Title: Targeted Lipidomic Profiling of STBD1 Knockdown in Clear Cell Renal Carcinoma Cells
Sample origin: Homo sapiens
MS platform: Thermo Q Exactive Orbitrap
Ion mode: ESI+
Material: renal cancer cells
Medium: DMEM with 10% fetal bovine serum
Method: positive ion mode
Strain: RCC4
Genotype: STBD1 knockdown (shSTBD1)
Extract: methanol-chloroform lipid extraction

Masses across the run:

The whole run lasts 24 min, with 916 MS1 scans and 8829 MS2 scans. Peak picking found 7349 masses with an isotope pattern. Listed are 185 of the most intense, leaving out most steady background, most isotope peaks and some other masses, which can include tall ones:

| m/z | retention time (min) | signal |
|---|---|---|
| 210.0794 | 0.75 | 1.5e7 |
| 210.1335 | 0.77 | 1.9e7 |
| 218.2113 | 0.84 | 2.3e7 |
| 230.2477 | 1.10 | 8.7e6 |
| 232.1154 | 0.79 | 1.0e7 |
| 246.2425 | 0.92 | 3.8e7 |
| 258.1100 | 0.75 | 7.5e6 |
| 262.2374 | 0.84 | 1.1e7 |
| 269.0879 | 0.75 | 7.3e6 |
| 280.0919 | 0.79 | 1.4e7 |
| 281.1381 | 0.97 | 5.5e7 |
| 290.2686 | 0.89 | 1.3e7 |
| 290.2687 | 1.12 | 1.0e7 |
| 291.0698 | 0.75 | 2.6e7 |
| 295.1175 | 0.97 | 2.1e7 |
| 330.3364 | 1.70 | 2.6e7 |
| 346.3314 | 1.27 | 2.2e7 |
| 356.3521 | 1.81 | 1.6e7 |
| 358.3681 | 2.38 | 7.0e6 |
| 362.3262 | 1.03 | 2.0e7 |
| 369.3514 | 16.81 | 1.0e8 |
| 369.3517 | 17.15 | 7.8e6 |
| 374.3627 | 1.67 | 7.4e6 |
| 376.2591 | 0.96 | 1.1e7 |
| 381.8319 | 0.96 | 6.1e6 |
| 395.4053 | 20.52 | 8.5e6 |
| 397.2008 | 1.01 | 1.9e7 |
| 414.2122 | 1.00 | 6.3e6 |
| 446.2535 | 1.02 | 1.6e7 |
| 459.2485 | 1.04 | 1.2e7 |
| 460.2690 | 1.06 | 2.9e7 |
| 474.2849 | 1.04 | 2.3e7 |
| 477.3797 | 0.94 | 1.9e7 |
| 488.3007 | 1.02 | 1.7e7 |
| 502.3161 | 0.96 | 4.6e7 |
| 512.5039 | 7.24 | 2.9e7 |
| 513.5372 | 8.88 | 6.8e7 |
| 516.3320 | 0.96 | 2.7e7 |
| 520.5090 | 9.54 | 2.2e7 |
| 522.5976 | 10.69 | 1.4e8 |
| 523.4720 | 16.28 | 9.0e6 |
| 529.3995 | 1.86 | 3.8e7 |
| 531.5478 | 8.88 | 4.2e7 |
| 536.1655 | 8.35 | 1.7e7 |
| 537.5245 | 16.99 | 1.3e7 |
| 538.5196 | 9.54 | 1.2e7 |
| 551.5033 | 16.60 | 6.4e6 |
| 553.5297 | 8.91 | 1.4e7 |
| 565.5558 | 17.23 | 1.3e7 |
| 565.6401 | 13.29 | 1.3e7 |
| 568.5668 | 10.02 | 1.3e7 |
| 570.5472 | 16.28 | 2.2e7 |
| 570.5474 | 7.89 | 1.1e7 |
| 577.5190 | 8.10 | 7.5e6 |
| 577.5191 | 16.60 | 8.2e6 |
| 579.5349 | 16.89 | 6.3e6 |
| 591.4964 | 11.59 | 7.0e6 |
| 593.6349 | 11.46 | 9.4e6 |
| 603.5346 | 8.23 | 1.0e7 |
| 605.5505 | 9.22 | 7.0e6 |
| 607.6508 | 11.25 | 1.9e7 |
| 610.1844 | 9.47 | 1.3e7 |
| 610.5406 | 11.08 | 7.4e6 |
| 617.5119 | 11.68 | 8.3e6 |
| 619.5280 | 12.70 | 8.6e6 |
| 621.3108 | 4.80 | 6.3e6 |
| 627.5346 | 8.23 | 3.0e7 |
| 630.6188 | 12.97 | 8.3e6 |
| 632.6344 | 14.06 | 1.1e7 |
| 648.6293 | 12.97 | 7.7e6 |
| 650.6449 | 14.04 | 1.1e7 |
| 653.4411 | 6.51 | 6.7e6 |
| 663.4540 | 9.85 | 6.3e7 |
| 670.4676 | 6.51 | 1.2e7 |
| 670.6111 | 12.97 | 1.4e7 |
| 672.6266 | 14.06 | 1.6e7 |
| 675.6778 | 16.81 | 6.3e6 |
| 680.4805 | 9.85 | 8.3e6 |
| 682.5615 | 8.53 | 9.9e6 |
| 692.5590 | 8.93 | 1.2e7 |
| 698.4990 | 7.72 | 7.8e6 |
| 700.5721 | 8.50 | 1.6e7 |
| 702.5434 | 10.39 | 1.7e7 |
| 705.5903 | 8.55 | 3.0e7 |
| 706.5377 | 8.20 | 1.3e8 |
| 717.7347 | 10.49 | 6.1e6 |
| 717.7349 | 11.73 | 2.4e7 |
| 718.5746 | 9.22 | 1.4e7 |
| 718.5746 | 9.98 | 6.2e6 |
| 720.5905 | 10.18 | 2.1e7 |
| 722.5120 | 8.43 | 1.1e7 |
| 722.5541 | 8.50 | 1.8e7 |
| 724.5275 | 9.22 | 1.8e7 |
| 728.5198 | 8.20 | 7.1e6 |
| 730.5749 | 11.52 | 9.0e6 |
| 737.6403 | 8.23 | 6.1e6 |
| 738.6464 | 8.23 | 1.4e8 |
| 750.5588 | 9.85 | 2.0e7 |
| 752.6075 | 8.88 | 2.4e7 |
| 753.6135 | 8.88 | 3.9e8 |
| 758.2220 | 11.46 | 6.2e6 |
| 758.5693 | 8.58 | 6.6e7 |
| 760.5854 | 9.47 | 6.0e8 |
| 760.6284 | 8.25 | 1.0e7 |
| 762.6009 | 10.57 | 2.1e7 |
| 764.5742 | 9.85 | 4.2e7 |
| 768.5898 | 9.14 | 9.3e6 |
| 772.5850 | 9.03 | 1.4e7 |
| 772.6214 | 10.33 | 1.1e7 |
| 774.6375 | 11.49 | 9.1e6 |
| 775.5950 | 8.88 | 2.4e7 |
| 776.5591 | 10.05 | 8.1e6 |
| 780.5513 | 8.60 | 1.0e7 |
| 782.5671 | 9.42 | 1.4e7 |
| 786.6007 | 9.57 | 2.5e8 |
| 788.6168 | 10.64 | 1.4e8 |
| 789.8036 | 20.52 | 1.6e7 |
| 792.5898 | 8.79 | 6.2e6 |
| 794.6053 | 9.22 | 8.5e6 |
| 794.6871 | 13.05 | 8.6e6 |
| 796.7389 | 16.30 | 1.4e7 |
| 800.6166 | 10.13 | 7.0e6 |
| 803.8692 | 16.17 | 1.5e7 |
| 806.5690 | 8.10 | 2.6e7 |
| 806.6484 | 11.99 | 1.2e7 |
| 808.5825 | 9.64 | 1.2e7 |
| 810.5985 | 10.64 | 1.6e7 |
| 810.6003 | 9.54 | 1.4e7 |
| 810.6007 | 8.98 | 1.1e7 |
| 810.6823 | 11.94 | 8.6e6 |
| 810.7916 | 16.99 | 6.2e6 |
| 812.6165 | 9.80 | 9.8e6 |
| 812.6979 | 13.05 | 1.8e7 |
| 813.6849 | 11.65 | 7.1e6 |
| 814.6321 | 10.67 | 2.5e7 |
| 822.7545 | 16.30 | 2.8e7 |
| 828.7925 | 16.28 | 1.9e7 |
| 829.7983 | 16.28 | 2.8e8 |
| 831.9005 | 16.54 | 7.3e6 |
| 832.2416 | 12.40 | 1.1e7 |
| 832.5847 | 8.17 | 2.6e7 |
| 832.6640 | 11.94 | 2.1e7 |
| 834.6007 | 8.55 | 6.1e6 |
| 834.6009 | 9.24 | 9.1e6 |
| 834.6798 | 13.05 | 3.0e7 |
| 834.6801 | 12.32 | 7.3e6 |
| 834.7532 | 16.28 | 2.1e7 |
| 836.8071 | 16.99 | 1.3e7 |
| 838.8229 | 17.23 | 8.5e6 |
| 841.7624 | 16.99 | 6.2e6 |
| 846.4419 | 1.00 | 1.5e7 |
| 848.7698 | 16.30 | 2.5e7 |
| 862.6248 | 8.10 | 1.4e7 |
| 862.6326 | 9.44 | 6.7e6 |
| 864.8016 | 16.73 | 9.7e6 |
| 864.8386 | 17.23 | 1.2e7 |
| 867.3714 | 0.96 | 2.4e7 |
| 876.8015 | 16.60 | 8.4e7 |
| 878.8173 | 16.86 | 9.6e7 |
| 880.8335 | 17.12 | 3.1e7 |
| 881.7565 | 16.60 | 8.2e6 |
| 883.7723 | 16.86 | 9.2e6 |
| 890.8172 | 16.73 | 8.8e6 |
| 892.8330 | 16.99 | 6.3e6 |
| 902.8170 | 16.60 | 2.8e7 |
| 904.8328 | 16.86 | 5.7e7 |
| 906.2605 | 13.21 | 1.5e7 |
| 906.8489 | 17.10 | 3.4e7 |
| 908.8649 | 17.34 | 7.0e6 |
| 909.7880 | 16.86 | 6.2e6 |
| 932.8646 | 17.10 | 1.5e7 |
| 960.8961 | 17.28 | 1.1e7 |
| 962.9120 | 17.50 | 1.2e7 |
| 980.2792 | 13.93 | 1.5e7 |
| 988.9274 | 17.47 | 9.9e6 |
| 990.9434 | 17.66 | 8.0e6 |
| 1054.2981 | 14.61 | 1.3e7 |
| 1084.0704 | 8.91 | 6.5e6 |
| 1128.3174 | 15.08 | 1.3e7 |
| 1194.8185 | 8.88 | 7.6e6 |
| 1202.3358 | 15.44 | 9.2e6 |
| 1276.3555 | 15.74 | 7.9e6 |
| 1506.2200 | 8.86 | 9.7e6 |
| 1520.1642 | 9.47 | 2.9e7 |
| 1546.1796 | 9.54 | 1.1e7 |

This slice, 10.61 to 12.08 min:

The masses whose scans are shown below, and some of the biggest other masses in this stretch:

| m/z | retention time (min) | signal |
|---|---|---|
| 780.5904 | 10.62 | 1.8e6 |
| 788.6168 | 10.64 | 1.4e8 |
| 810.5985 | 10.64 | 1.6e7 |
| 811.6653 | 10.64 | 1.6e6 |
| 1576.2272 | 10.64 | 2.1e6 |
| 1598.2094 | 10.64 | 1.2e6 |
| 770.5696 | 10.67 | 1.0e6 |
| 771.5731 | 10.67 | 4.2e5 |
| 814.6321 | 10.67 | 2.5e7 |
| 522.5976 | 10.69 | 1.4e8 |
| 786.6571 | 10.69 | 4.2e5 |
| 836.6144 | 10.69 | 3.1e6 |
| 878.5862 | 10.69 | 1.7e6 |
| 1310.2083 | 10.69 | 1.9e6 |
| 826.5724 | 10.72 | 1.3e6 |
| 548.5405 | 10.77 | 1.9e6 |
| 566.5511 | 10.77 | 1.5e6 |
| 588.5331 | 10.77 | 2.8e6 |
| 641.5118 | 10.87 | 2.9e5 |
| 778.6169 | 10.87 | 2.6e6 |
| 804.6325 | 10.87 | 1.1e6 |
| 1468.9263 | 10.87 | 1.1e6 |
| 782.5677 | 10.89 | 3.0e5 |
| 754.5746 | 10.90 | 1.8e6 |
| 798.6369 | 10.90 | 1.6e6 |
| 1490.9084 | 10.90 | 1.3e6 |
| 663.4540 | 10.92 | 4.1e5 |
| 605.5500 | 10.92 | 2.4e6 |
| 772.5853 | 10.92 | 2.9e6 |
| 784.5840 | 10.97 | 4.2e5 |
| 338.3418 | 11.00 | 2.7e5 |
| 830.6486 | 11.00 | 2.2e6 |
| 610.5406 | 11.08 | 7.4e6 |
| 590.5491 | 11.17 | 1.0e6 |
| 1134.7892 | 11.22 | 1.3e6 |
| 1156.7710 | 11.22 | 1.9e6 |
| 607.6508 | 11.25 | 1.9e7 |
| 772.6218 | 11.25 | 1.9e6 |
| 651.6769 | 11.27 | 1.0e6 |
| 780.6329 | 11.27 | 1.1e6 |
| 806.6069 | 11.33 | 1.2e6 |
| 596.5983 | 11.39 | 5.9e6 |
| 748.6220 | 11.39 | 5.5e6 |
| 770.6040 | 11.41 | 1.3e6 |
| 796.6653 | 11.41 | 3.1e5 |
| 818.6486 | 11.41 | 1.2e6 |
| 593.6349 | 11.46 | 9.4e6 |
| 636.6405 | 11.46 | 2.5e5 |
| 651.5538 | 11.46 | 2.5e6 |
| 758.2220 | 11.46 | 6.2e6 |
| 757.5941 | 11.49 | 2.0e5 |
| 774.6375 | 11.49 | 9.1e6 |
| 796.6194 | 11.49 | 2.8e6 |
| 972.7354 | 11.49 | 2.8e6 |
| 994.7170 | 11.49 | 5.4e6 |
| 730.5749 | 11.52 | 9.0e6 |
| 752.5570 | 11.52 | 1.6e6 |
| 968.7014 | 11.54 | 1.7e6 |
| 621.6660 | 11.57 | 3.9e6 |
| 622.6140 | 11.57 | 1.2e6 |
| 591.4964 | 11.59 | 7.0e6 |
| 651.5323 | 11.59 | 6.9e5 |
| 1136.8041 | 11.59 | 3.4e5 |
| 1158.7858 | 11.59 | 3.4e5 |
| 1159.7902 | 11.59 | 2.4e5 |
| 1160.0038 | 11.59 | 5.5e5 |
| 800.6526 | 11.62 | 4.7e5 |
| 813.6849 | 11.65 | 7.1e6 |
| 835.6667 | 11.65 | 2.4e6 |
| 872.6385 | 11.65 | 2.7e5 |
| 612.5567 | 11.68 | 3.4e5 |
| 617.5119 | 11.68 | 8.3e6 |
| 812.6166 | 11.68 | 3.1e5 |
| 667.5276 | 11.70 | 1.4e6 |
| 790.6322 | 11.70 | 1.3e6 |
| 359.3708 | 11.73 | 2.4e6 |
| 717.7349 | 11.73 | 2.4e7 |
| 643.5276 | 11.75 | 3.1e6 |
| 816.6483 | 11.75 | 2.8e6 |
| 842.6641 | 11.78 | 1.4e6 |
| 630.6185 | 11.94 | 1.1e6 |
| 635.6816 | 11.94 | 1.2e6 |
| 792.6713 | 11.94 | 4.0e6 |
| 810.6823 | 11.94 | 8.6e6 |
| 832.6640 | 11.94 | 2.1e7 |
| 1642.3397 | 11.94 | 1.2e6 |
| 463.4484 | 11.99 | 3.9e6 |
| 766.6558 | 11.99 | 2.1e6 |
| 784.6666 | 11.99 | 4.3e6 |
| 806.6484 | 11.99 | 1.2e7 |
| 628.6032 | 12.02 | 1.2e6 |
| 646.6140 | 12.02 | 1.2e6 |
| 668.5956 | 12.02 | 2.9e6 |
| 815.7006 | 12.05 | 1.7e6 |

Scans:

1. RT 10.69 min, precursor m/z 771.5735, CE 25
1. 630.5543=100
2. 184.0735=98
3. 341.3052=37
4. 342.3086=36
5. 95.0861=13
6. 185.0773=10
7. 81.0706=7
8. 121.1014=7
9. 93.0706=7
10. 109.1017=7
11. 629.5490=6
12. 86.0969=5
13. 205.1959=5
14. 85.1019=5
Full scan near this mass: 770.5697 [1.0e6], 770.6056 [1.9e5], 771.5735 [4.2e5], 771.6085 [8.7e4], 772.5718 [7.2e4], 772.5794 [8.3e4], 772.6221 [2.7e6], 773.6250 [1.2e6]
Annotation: The ion is C43H81NO8P+. The selected precursor is its M+1 isotope peak. Estimated probability 0.98.

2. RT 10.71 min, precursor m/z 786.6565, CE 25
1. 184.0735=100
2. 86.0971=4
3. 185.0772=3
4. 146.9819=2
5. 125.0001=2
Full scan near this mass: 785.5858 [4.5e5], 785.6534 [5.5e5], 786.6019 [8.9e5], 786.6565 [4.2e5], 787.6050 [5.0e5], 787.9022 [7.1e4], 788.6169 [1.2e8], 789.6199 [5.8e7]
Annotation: Likely the lipid SM 40:2;O2 (C45H89N2O6P, [M+H]+). The selected precursor is its M+1 isotope peak. Estimated probability 0.90. The spectrum may be mixed.

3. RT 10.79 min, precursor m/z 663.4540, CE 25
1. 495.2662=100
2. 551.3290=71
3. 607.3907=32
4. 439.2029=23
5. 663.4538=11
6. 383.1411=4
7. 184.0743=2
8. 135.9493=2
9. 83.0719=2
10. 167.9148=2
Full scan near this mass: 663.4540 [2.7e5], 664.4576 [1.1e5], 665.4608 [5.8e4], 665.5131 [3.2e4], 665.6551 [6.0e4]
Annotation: Likely Tris(2,4-di-tert-butylphenyl)phosphate, CC(C)(C)c1ccc(OP(=O)(Oc2ccc(C(C)(C)C)cc2C(C)(C)C)Oc2ccc(C(C)(C)C)cc2C(C)(C)C)c(C(C)(C)C)c1 (C42H63O4P, [M+H]+).

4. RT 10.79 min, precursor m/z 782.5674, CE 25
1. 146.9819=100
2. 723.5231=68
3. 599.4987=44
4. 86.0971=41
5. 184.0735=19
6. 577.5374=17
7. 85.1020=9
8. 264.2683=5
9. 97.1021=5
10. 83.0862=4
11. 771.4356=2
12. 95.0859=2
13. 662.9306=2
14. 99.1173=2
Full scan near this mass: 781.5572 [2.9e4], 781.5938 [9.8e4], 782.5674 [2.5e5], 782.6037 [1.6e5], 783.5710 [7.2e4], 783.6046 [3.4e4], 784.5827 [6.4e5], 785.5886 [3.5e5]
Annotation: Tentatively the lipid PC 34:1 (C42H82NO8P, [M+Na]+). Estimated probability 0.61.
Peak assignments:
m/z 577.5374 C41H69O+
m/z 264.2683 C16H35NNa+
m/z 146.9819 C2H5NaO4P+
m/z 97.1021 C7H13+
m/z 86.0971 C5H12N+
m/z 85.1020 C6H13+
m/z 83.0862 C6H11+

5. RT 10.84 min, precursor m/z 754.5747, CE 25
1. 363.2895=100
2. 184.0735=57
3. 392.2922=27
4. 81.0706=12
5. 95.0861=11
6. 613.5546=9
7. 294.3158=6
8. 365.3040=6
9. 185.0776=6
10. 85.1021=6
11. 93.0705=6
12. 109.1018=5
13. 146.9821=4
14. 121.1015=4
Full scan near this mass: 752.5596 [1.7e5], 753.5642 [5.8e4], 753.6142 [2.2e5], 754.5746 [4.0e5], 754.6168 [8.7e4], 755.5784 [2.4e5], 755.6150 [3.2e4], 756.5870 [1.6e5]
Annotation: The ion is C43H81NO7P+.

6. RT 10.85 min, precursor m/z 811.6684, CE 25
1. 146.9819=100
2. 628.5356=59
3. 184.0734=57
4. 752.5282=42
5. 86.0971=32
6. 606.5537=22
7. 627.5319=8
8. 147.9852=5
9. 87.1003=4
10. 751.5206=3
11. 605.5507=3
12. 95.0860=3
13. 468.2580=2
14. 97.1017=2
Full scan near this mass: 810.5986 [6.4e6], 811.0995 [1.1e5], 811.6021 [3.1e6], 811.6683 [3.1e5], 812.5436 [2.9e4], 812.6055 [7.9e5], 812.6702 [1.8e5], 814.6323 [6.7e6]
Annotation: The ion is C47H92N2O6P+. The spectrum may be mixed.

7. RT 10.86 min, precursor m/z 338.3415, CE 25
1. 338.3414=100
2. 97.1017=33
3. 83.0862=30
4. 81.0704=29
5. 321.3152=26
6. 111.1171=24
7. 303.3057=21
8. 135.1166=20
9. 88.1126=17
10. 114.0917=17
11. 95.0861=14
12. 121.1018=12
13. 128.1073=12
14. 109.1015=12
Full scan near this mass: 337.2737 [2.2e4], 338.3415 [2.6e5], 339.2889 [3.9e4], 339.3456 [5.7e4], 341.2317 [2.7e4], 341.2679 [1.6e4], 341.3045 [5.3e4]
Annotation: C22H44NO+; most likely C22H43NO as [M+H]+. No structure assigned. Estimated probability 0.93.
Peak assignments:
m/z 338.3414 C22H44NO+ precursor
m/z 303.3057 C22H39+ loss of H2O + NH3
m/z 135.1166 C10H15+
m/z 128.1073 C7H14NO+
m/z 121.1018 C9H13+
m/z 114.0917 C6H12NO+
m/z 111.1171 C8H15+
m/z 109.1015 C8H13+
m/z 97.1017 C7H13+
m/z 95.0861 C7H11+
m/z 88.1126 C5H14N+
m/z 83.0862 C6H11+
m/z 81.0704 C6H9+

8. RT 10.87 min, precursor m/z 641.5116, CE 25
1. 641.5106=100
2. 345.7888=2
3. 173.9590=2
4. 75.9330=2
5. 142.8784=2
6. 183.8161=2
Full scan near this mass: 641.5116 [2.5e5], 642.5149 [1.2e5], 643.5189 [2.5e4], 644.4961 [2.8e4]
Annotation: Likely inorganic or metal-containing ion. Estimated probability 0.65.

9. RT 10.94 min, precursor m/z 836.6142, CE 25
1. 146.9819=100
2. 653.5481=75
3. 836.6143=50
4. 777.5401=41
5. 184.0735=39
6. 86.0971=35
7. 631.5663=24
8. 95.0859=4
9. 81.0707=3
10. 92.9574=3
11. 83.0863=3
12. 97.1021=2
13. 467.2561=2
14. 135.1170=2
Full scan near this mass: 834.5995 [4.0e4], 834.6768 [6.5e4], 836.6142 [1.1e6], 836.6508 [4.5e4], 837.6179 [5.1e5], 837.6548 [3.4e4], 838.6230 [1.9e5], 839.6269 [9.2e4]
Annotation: C46H88NNaO8P+; most likely C46H88NO8P as [M+Na]+. No structure assigned. Estimated probability 0.82. Likely class: Glycerophospholipids. This scan alone may not settle the call.
Peak assignments:
m/z 836.6143 C46H88NNaO8P+ precursor
m/z 631.5663 C39H76NaO4+
m/z 146.9819 C2H5NaO4P+
m/z 86.0971 C5H12N+

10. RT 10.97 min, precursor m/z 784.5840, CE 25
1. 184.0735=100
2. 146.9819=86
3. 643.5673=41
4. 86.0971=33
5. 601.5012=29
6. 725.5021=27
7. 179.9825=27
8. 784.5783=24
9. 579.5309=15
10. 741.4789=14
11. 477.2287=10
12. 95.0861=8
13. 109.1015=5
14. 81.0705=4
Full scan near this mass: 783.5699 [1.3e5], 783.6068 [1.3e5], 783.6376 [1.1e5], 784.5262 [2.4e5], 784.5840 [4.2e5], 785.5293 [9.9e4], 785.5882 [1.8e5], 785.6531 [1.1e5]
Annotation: Tentative composition C42H84NNaO8P+. Estimated probability 0.90. Likely class: Glycerophospholipids. This ion alone may not settle the call.
Peak assignments:
m/z 784.5783 C42H84NNaO8P+ precursor
m/z 643.5673 C40H76NaO4+
m/z 146.9819 C2H5NaO4P+
m/z 109.1015 C8H13+
m/z 95.0861 C7H11+
m/z 86.0971 C5H12N+
m/z 81.0705 C6H9+

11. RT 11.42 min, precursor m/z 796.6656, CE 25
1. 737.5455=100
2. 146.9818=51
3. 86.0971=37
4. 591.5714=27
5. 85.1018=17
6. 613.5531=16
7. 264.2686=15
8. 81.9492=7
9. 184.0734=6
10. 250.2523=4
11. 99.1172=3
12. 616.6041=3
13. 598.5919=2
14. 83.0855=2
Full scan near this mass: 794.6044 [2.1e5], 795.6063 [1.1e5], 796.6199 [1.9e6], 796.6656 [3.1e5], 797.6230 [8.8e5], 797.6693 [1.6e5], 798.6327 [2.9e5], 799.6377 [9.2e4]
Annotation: Tentative composition C47H90NO8+. The spectrum may be mixed.

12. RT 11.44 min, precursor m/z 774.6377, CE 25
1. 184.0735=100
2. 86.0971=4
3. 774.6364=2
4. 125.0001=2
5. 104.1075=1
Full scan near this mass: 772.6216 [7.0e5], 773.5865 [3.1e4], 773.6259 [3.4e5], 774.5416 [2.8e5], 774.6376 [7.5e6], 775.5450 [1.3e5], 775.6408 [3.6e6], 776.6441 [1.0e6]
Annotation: [M+H]+ of PC O-36:1, C44H88NO7P. Estimated probability 0.99.
Peak assignments:
m/z 774.6364 C44H89NO7P+ precursor
m/z 184.0735 C5H15NO4P+
m/z 86.0971 C5H12N+

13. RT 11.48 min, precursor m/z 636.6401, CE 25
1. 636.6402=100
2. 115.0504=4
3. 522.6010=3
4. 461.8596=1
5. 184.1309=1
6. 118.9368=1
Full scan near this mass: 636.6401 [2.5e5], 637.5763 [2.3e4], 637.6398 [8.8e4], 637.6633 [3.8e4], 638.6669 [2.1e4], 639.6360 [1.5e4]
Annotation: Tentative composition C40H82N3O2+. Estimated probability 0.68.
Peak assignments:
m/z 636.6402 C40H82N3O2+ precursor
m/z 522.6010 C36H76N+
m/z 115.0504 C4H7N2O2+

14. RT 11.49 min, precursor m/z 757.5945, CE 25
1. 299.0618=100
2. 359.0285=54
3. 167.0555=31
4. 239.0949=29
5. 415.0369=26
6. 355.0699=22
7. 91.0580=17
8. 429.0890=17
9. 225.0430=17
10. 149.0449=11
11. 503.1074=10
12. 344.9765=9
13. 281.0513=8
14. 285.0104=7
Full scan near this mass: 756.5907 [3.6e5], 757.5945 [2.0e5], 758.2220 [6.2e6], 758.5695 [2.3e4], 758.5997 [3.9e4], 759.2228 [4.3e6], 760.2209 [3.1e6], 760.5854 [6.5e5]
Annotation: The ion is C43H83NO7P+. The selected precursor is its M+1 isotope peak.

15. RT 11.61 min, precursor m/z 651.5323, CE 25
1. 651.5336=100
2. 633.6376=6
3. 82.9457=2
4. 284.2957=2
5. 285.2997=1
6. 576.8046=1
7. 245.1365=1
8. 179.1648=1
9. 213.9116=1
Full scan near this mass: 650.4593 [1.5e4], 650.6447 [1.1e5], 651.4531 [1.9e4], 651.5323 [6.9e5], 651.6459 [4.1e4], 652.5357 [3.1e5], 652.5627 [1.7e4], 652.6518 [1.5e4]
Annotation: Likely inorganic or metal-containing ion. Estimated probability 0.80.

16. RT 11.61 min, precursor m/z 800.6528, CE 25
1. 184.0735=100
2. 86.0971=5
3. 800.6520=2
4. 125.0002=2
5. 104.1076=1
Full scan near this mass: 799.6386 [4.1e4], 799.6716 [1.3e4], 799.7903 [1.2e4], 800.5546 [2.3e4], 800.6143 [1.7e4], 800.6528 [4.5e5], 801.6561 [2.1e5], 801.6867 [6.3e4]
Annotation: C46H91NO7P+; most likely C46H90NO7P as [M+H]+. No structure assigned. Estimated probability 0.95.
Peak assignments:
m/z 800.6520 C46H91NO7P+ precursor
m/z 184.0735 C5H15NO4P+
m/z 86.0971 C5H12N+

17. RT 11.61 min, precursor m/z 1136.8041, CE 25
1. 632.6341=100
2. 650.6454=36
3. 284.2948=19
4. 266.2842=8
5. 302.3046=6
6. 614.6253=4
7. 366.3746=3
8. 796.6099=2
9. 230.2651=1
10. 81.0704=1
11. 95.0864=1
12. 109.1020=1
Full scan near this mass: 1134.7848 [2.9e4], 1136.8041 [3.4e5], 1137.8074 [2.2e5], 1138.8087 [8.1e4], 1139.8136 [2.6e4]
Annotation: The ion is C60H114NO18+.

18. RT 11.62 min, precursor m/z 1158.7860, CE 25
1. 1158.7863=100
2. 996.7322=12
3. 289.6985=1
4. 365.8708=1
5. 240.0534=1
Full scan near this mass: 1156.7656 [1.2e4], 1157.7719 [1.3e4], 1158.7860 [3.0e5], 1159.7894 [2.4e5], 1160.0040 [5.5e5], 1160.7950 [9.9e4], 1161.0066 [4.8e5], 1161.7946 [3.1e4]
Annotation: Tentative composition C60H113NNaO18+.

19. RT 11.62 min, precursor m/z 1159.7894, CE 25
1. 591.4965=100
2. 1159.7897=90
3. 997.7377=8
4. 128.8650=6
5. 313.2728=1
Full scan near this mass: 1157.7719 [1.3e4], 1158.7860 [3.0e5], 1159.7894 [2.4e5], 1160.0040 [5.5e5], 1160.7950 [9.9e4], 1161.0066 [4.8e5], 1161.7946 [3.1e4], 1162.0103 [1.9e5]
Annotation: Tentative composition C60H113NNaO18+. The selected precursor is its M+1 isotope peak. The spectrum may be mixed.

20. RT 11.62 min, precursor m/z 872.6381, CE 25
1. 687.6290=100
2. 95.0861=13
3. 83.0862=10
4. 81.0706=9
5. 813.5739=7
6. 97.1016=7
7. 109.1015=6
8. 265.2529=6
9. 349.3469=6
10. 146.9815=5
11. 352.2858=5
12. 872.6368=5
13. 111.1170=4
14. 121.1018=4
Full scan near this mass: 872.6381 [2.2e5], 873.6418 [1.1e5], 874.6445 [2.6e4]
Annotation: The ion is C48H91NO10P+.

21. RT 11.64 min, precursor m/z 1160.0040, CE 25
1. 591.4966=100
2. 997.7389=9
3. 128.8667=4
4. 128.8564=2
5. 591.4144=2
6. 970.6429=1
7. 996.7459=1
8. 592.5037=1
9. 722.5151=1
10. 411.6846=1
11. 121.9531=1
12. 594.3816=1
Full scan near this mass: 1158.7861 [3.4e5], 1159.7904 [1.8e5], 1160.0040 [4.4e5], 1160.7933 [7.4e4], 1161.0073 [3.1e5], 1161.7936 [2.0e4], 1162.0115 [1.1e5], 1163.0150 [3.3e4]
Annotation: Tentative composition C70H136NaO10+. Much of the strong signal is not assigned to this ion.

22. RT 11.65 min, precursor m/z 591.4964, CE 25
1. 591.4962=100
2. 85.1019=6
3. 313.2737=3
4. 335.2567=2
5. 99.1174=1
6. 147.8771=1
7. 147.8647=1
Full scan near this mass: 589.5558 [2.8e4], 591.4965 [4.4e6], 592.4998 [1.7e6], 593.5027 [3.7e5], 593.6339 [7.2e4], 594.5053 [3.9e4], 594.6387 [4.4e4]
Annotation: Tentative composition C35H68NaO5+.
Peak assignments:
m/z 591.4962 C35H68NaO5+ precursor
m/z 335.2567 C19H36NaO3+
m/z 99.1174 C7H15+
m/z 85.1019 C6H13+

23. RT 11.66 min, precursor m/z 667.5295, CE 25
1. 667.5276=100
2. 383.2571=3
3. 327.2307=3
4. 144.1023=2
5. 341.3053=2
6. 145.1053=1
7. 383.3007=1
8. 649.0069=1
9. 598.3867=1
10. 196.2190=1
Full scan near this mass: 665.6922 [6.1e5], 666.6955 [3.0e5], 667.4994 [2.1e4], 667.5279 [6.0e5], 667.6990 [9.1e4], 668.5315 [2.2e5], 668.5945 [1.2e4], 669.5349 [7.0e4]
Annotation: Tentative composition C41H72NaO5+. This ion alone may not settle the call.

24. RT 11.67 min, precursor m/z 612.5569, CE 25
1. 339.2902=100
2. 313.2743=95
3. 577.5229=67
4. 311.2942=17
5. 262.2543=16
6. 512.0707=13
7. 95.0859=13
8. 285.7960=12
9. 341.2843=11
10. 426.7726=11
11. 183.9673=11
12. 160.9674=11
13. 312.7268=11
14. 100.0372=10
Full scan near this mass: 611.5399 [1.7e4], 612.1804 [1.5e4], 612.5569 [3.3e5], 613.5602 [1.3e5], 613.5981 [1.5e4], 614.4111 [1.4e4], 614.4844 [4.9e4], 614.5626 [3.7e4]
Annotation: Fragments are those of a diacylglycerol. Mass fits DG 16:0_18:1, C37H70O5, as [M+NH4]+. Chain lengths come from the fragments; sn-positions and double-bond positions are open.
Peak assignments:
m/z 577.5229 C37H69O4+ loss of H2O + NH3
m/z 339.2902 C21H39O3+
m/z 313.2743 C19H37O3+
m/z 262.2543 C18H32N+
m/z 95.0859 C7H11+

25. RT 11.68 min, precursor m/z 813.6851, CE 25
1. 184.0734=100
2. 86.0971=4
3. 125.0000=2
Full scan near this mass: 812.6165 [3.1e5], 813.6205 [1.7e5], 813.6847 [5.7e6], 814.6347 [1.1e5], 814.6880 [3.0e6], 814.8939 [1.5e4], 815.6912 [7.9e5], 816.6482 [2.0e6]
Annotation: C47H94N2O6P+; most likely C47H93N2O6P as [M+H]+. No structure assigned. Estimated probability 0.99. Likely class: Sphingolipids.
Peak assignments:
m/z 184.0734 C5H15NO4P+
m/z 86.0971 C5H12N+

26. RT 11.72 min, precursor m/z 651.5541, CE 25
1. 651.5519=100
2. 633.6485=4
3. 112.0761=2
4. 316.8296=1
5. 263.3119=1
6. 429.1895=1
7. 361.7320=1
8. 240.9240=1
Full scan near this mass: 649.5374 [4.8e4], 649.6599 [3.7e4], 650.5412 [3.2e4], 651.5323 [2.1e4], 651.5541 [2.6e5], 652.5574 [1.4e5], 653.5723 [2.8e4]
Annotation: Likely inorganic or metal-containing ion. Estimated probability 0.65.

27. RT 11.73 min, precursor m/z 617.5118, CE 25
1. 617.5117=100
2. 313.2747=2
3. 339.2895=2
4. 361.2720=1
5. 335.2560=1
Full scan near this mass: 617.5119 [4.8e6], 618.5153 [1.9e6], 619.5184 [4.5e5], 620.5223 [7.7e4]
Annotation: Elutes with scan 24, and the two masses fit one molecule, C37H70O5, as [M+NH4]+ there and [M+Na]+ here. The ion is then C37H70NaO5+.
Peak assignments:
m/z 617.5117 C37H70NaO5+ precursor
m/z 361.2720 C21H38NaO3+
m/z 339.2895 C19H40NaO3+
m/z 313.2747 C19H37O3+

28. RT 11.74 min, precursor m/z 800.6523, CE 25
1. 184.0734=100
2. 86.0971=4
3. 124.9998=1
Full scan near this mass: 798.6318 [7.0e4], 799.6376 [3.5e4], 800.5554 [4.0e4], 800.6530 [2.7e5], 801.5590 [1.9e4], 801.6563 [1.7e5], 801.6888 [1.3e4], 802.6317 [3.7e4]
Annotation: Likely the lipid PC O-38:2 (C46H90NO7P, [M+H]+). Estimated probability 0.89.
Peak assignments:
m/z 184.0734 C5H15NO4P+
m/z 86.0971 C5H12N+

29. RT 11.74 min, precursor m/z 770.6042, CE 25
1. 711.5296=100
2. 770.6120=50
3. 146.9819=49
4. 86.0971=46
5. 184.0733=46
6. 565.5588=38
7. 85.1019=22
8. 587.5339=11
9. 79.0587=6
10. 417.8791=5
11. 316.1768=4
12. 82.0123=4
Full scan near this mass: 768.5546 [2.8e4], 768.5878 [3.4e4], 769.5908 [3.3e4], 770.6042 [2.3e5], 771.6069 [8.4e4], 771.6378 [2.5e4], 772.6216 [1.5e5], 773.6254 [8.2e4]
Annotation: The ion is C42H86NNaO7P+. Estimated probability 0.98. Likely class: Glycerophospholipids. This ion alone may not settle the call.
Peak assignments:
m/z 770.6120 C42H86NNaO7P+ precursor
m/z 565.5588 C37H73O3+
m/z 146.9819 C2H5NaO4P+
m/z 86.0971 C5H12N+
m/z 85.1019 C6H13+

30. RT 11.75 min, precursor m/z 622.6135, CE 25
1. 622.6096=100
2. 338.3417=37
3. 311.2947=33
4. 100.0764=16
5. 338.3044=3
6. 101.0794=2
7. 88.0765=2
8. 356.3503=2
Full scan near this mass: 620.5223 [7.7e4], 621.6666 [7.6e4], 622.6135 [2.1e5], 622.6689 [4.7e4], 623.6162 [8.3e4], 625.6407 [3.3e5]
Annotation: By mass alone: 100.0764 C5H10NO+, 88.0765 C4H10NO+.

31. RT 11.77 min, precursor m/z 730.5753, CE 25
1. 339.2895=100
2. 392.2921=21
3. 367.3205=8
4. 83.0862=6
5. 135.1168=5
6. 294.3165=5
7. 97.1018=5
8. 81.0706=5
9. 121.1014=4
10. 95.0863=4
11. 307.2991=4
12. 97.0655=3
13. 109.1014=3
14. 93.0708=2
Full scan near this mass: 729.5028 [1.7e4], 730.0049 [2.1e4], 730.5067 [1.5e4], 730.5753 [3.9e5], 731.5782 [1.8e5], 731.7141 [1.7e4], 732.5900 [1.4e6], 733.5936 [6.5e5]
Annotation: The ion is C41H81NO7P+.

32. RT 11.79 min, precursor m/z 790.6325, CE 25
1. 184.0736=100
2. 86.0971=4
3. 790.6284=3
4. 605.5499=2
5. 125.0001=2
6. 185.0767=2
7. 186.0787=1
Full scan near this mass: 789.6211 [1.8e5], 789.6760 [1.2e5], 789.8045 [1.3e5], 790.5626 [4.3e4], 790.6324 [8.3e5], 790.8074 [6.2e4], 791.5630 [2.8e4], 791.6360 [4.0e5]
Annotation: Level 3: PC 36:0 | C44H88NO8P | [M+H]+. Sum composition; the individual chains are not resolved.
Peak assignments:
m/z 790.6284 C44H89NO8P+ precursor
m/z 184.0736 C5H15NO4P+
m/z 86.0971 C5H12N+

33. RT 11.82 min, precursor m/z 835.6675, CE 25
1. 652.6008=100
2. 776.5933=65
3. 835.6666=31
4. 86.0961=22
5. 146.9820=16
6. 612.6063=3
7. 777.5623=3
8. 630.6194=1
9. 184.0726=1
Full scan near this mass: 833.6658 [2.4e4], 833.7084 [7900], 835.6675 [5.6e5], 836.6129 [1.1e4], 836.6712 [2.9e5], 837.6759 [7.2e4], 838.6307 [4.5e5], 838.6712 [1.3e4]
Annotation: Comes out with scan 25, and together they fit one molecule, C47H93N2O6P, as [M+H]+ there and [M+Na]+ here. The ion is then C47H93N2NaO6P+.

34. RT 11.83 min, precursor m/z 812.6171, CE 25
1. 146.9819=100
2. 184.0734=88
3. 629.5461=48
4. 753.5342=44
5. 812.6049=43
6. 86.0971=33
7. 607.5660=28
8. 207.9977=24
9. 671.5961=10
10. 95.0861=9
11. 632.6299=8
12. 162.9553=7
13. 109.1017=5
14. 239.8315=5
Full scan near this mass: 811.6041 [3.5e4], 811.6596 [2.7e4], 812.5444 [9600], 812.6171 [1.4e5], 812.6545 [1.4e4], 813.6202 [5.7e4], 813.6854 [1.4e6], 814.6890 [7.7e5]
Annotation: Elutes with scan 32, and together they fit one molecule, C44H88NO8P, as [M+H]+ there and [M+Na]+ here. That would make the ion C44H88NNaO8P+.
Peak assignments:
m/z 671.5961 C42H80NaO4+
m/z 607.5660 C37H76NaO4+
m/z 146.9819 C2H5NaO4P+
m/z 109.1017 C8H13+
m/z 95.0861 C7H11+
m/z 86.0971 C5H12N+

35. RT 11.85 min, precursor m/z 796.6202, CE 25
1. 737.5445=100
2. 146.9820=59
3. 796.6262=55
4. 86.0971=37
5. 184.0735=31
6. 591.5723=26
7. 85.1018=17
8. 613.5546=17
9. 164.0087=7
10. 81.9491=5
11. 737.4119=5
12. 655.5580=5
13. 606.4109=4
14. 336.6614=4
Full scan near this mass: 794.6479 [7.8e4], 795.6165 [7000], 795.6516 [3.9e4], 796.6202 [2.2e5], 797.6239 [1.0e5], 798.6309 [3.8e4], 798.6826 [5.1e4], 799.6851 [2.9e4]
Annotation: This mass peaks at the same time as that of scan 12, and together they fit one molecule, C44H88NO7P, as [M+H]+ there and [M+Na]+ here. That would make the ion C44H88NNaO7P+.
Peak assignments:
m/z 796.6262 C44H88NNaO7P+ precursor
m/z 613.5546 C39H74NaO3+
m/z 164.0087 C2H8NNaO4P+
m/z 146.9820 C2H5NaO4P+
m/z 86.0971 C5H12N+
m/z 85.1018 C6H13+

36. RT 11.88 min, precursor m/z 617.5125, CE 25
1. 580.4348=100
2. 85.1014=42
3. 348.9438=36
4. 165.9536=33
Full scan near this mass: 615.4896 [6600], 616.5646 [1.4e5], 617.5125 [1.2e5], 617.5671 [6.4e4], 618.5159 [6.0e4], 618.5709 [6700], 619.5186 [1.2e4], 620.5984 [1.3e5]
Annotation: This mass peaks at the same time as that of scan 24, and together they fit one molecule, C37H70O5, as [M+NH4]+ there and [M+Na]+ here. The ion is then C37H70NaO5+.

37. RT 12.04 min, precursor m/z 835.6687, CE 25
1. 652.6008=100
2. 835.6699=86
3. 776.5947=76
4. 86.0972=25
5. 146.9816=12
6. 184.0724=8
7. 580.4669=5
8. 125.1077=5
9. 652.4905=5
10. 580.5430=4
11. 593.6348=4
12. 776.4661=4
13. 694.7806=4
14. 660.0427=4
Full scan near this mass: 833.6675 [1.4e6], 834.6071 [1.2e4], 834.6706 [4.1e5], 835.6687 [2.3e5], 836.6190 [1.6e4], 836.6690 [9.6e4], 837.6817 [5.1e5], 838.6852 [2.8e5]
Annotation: This mass peaks at the same time as that of scan 25, and the two masses fit one molecule, C47H93N2O6P, as [M+H]+ there and [M+Na]+ here. The ion is then C47H93N2NaO6P+.
Peak assignments:
m/z 835.6699 C47H93N2NaO6P+ precursor
m/z 776.5947 C44H84NNaO6P+ loss of C3H9N
m/z 125.1077 C7H13N2+
m/z 86.0972 C5H12N+

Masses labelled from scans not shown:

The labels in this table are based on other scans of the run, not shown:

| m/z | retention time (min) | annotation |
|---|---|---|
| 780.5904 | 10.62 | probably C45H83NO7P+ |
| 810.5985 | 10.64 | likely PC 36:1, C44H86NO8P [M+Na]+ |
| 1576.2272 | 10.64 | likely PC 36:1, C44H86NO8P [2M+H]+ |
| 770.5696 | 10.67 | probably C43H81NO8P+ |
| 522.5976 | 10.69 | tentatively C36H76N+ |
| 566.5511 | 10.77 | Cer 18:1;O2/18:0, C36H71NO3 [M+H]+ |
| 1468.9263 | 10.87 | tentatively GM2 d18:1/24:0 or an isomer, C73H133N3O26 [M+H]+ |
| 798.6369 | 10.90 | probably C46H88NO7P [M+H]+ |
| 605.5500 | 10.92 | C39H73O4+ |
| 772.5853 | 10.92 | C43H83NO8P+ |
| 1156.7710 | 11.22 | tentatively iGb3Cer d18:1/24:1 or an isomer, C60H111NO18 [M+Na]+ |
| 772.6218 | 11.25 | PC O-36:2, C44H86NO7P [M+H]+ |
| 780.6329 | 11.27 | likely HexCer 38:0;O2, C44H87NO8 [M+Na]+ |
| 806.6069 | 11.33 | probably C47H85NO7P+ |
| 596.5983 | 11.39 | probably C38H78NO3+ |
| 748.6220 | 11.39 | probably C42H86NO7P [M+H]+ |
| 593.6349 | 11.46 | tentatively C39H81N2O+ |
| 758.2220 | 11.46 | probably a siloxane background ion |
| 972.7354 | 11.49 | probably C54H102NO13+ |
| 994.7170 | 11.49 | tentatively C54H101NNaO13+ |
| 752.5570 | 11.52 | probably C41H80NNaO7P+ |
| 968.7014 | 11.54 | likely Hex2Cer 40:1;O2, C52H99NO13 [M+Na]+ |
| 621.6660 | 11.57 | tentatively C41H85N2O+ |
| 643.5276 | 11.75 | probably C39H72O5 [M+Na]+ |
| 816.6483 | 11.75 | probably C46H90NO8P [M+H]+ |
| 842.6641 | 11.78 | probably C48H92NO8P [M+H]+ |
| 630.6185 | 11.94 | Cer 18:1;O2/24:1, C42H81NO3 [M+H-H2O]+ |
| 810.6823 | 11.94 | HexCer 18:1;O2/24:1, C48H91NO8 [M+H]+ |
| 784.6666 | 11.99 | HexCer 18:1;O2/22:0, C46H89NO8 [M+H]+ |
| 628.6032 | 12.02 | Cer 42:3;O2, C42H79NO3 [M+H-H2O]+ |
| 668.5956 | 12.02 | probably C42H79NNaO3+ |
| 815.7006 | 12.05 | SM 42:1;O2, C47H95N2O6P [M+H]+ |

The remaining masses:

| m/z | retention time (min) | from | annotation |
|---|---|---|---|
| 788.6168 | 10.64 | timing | probably [M+H]+ of the molecule that gives 810.5985 (likely PC 36:1) |
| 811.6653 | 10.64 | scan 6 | probably C47H92N2O6P+ (the spectrum may be mixed) |
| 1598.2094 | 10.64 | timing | probably [2M+Na]+ of the molecule that gives 810.5985 (likely PC 36:1) |
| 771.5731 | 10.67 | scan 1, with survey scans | probably an isotope peak of 770.5696 |
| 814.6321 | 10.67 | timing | probably [M+H]+ of the molecule that gives 836.6144 (C46H88NO8P) |
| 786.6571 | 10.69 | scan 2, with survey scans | probably an isotope peak of 785.6539 |
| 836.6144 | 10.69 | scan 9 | probably C46H88NO8P [M+Na]+ |
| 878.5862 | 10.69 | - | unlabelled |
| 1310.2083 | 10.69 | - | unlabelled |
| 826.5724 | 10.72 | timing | probably [M+K]+ of the molecule that gives 810.5985 (likely PC 36:1) |
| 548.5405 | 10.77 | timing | probably [M+H-H2O]+ of the molecule that gives 566.5511 (Cer 18:1;O2/18:0) |
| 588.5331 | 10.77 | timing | probably [M+Na]+ of the molecule that gives 566.5511 (Cer 18:1;O2/18:0) |
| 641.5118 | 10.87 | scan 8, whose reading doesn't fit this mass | unlabelled |
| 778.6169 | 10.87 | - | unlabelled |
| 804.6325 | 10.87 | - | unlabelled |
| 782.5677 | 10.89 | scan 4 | tentatively PC 34:1, C42H82NO8P [M+Na]+ |
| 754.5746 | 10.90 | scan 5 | probably C43H81NO7P+ |
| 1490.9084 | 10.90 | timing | probably [M+Na]+ of the molecule that gives 1468.9263 (tentatively GM2 d18:1/24:0 or an isomer) |
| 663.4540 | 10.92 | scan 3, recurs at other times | likely Tris(2,4-di-tert-butylphenyl)phosphate, C42H63O4P [M+H]+, usually a lab contaminant (perhaps background, or a peak's tail) |
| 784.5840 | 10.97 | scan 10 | tentatively C42H84NNaO8P+ |
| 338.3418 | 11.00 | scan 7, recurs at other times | probably C22H43NO [M+H]+ (perhaps background, or a peak's tail) |
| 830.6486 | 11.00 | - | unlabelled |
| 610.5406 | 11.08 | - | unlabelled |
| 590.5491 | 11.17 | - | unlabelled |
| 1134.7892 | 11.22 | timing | probably [M+H]+ of the molecule that gives 1156.7710 (tentatively iGb3Cer d18:1/24:1 or an isomer) |
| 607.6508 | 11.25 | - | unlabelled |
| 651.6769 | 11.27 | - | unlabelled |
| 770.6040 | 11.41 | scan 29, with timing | probably [M+Na]+ of the molecule that gives 748.6220 (C42H86NO7P) |
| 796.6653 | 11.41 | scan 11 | tentatively C47H90NO8+ (the spectrum may be mixed) |
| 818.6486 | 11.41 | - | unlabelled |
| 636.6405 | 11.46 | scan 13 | tentatively C40H82N3O2+ |
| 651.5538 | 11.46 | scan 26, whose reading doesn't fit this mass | unlabelled |
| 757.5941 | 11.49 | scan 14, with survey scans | probably an isotope peak of 756.5906 |
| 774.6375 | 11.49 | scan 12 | PC O-36:1, C44H88NO7P [M+H]+ |
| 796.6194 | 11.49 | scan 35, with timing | probably [M+Na]+ of the molecule that gives 774.6375 (PC O-36:1) |
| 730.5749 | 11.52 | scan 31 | probably C41H81NO7P+ |
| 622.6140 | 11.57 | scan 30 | unlabelled |
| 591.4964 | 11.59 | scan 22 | tentatively C35H68NaO5+ |
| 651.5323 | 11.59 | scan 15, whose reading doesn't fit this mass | unlabelled |
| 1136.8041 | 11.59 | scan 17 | probably C60H114NO18+ |
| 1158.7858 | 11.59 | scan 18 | tentatively C60H113NNaO18+ |
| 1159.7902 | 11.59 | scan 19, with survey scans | probably an isotope peak of 1158.7858 |
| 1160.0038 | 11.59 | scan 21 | tentatively C70H136NaO10+ (the spectrum may be mixed) |
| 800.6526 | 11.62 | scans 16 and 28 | likely PC O-38:2, C46H90NO7P [M+H]+ |
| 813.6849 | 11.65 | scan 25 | probably C47H93N2O6P [M+H]+ |
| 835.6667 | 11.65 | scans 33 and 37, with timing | probably [M+Na]+ of the molecule that gives 813.6849 (C47H93N2O6P) |
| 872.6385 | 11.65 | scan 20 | probably C48H91NO10P+ |
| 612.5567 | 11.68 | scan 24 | DG 16:0_18:1, C37H70O5 [M+NH4]+ |
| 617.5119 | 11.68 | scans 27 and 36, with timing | probably [M+Na]+ of the molecule that gives 612.5567 (DG 16:0_18:1) |
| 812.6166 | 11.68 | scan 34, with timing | probably [M+Na]+ of the molecule that gives 790.6322 (PC 36:0) |
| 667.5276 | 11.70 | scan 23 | tentatively C41H72NaO5+ |
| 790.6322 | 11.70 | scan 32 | PC 36:0, C44H88NO8P [M+H]+ |
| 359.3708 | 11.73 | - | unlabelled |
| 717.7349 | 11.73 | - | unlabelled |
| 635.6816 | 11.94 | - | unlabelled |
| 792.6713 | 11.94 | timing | probably [M+H-H2O]+ of the molecule that gives 810.6823 (HexCer 18:1;O2/24:1) |
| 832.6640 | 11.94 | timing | probably [M+Na]+ of the molecule that gives 810.6823 (HexCer 18:1;O2/24:1) |
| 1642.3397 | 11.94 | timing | probably [2M+Na]+ of the molecule that gives 810.6823 (HexCer 18:1;O2/24:1) |
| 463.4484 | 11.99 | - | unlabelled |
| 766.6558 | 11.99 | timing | probably [M+H-H2O]+ of the molecule that gives 784.6666 (HexCer 18:1;O2/22:0) |
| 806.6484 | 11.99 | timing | probably [M+Na]+ of the molecule that gives 784.6666 (HexCer 18:1;O2/22:0) |
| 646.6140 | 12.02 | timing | probably [M+H]+ of the molecule that gives 628.6032 (Cer 42:3;O2) |

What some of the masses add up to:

- At 10.64 min, 4 masses probably come from one molecule, likely PC 36:1 (C44H86NO8P): 810.5985 [M+Na]+, 788.6168 [M+H]+, 826.5724 [M+K]+ and 1598.2094 [2M+Na]+.
- At 10.69 min, 2 masses probably come from one molecule, C46H88NO8P: 836.6144 [M+Na]+ and 814.6321 [M+H]+.
- At 10.77 min, 3 masses probably come from one molecule, Cer 18:1;O2/18:0 (C36H71NO3): 566.5511 [M+H]+, 588.5331 [M+Na]+ and 548.5405 [M+H-H2O]+.
- At 10.87 min, 2 masses probably come from one molecule, tentatively GM2 d18:1/24:0 or an isomer (C73H133N3O26): 1468.9263 [M+H]+ and 1490.9084 [M+Na]+.
- At 11.22 min, 2 masses probably come from one molecule, tentatively iGb3Cer d18:1/24:1 or an isomer (C60H111NO18): 1156.7710 [M+Na]+ and 1134.7892 [M+H]+.
- At 11.39 min, 2 masses probably come from one molecule, C42H86NO7P: 748.6220 [M+H]+ and 770.6040 [M+Na]+.
- At 11.49 min, 2 masses probably come from one molecule, PC O-36:1 (C44H88NO7P): 774.6375 [M+H]+ and 796.6194 [M+Na]+.
- At 11.65 min, 2 masses probably come from one molecule, C47H93N2O6P: 813.6849 [M+H]+ and 835.6667 [M+Na]+.
- At 11.68 min, 2 masses probably come from one molecule, DG 16:0_18:1 (C37H70O5): 612.5567 [M+NH4]+ and 617.5119 [M+Na]+.
- At 11.70 min, 2 masses probably come from one molecule, PC 36:0 (C44H88NO8P): 790.6322 [M+H]+ and 812.6166 [M+Na]+.
- At 11.94 min, 4 masses probably come from one molecule, HexCer 18:1;O2/24:1 (C48H91NO8): 810.6823 [M+H]+, 832.6640 [M+Na]+, 792.6713 [M+H-H2O]+ and 1642.3397 [2M+Na]+.
- At 11.99 min, 3 masses probably come from one molecule, HexCer 18:1;O2/22:0 (C46H89NO8): 784.6666 [M+H]+, 806.6484 [M+Na]+ and 766.6558 [M+H-H2O]+.
- At 12.02 min, 2 masses probably come from one molecule, Cer 42:3;O2 (C42H79NO3): 628.6032 [M+H-H2O]+ and 646.6140 [M+H]+.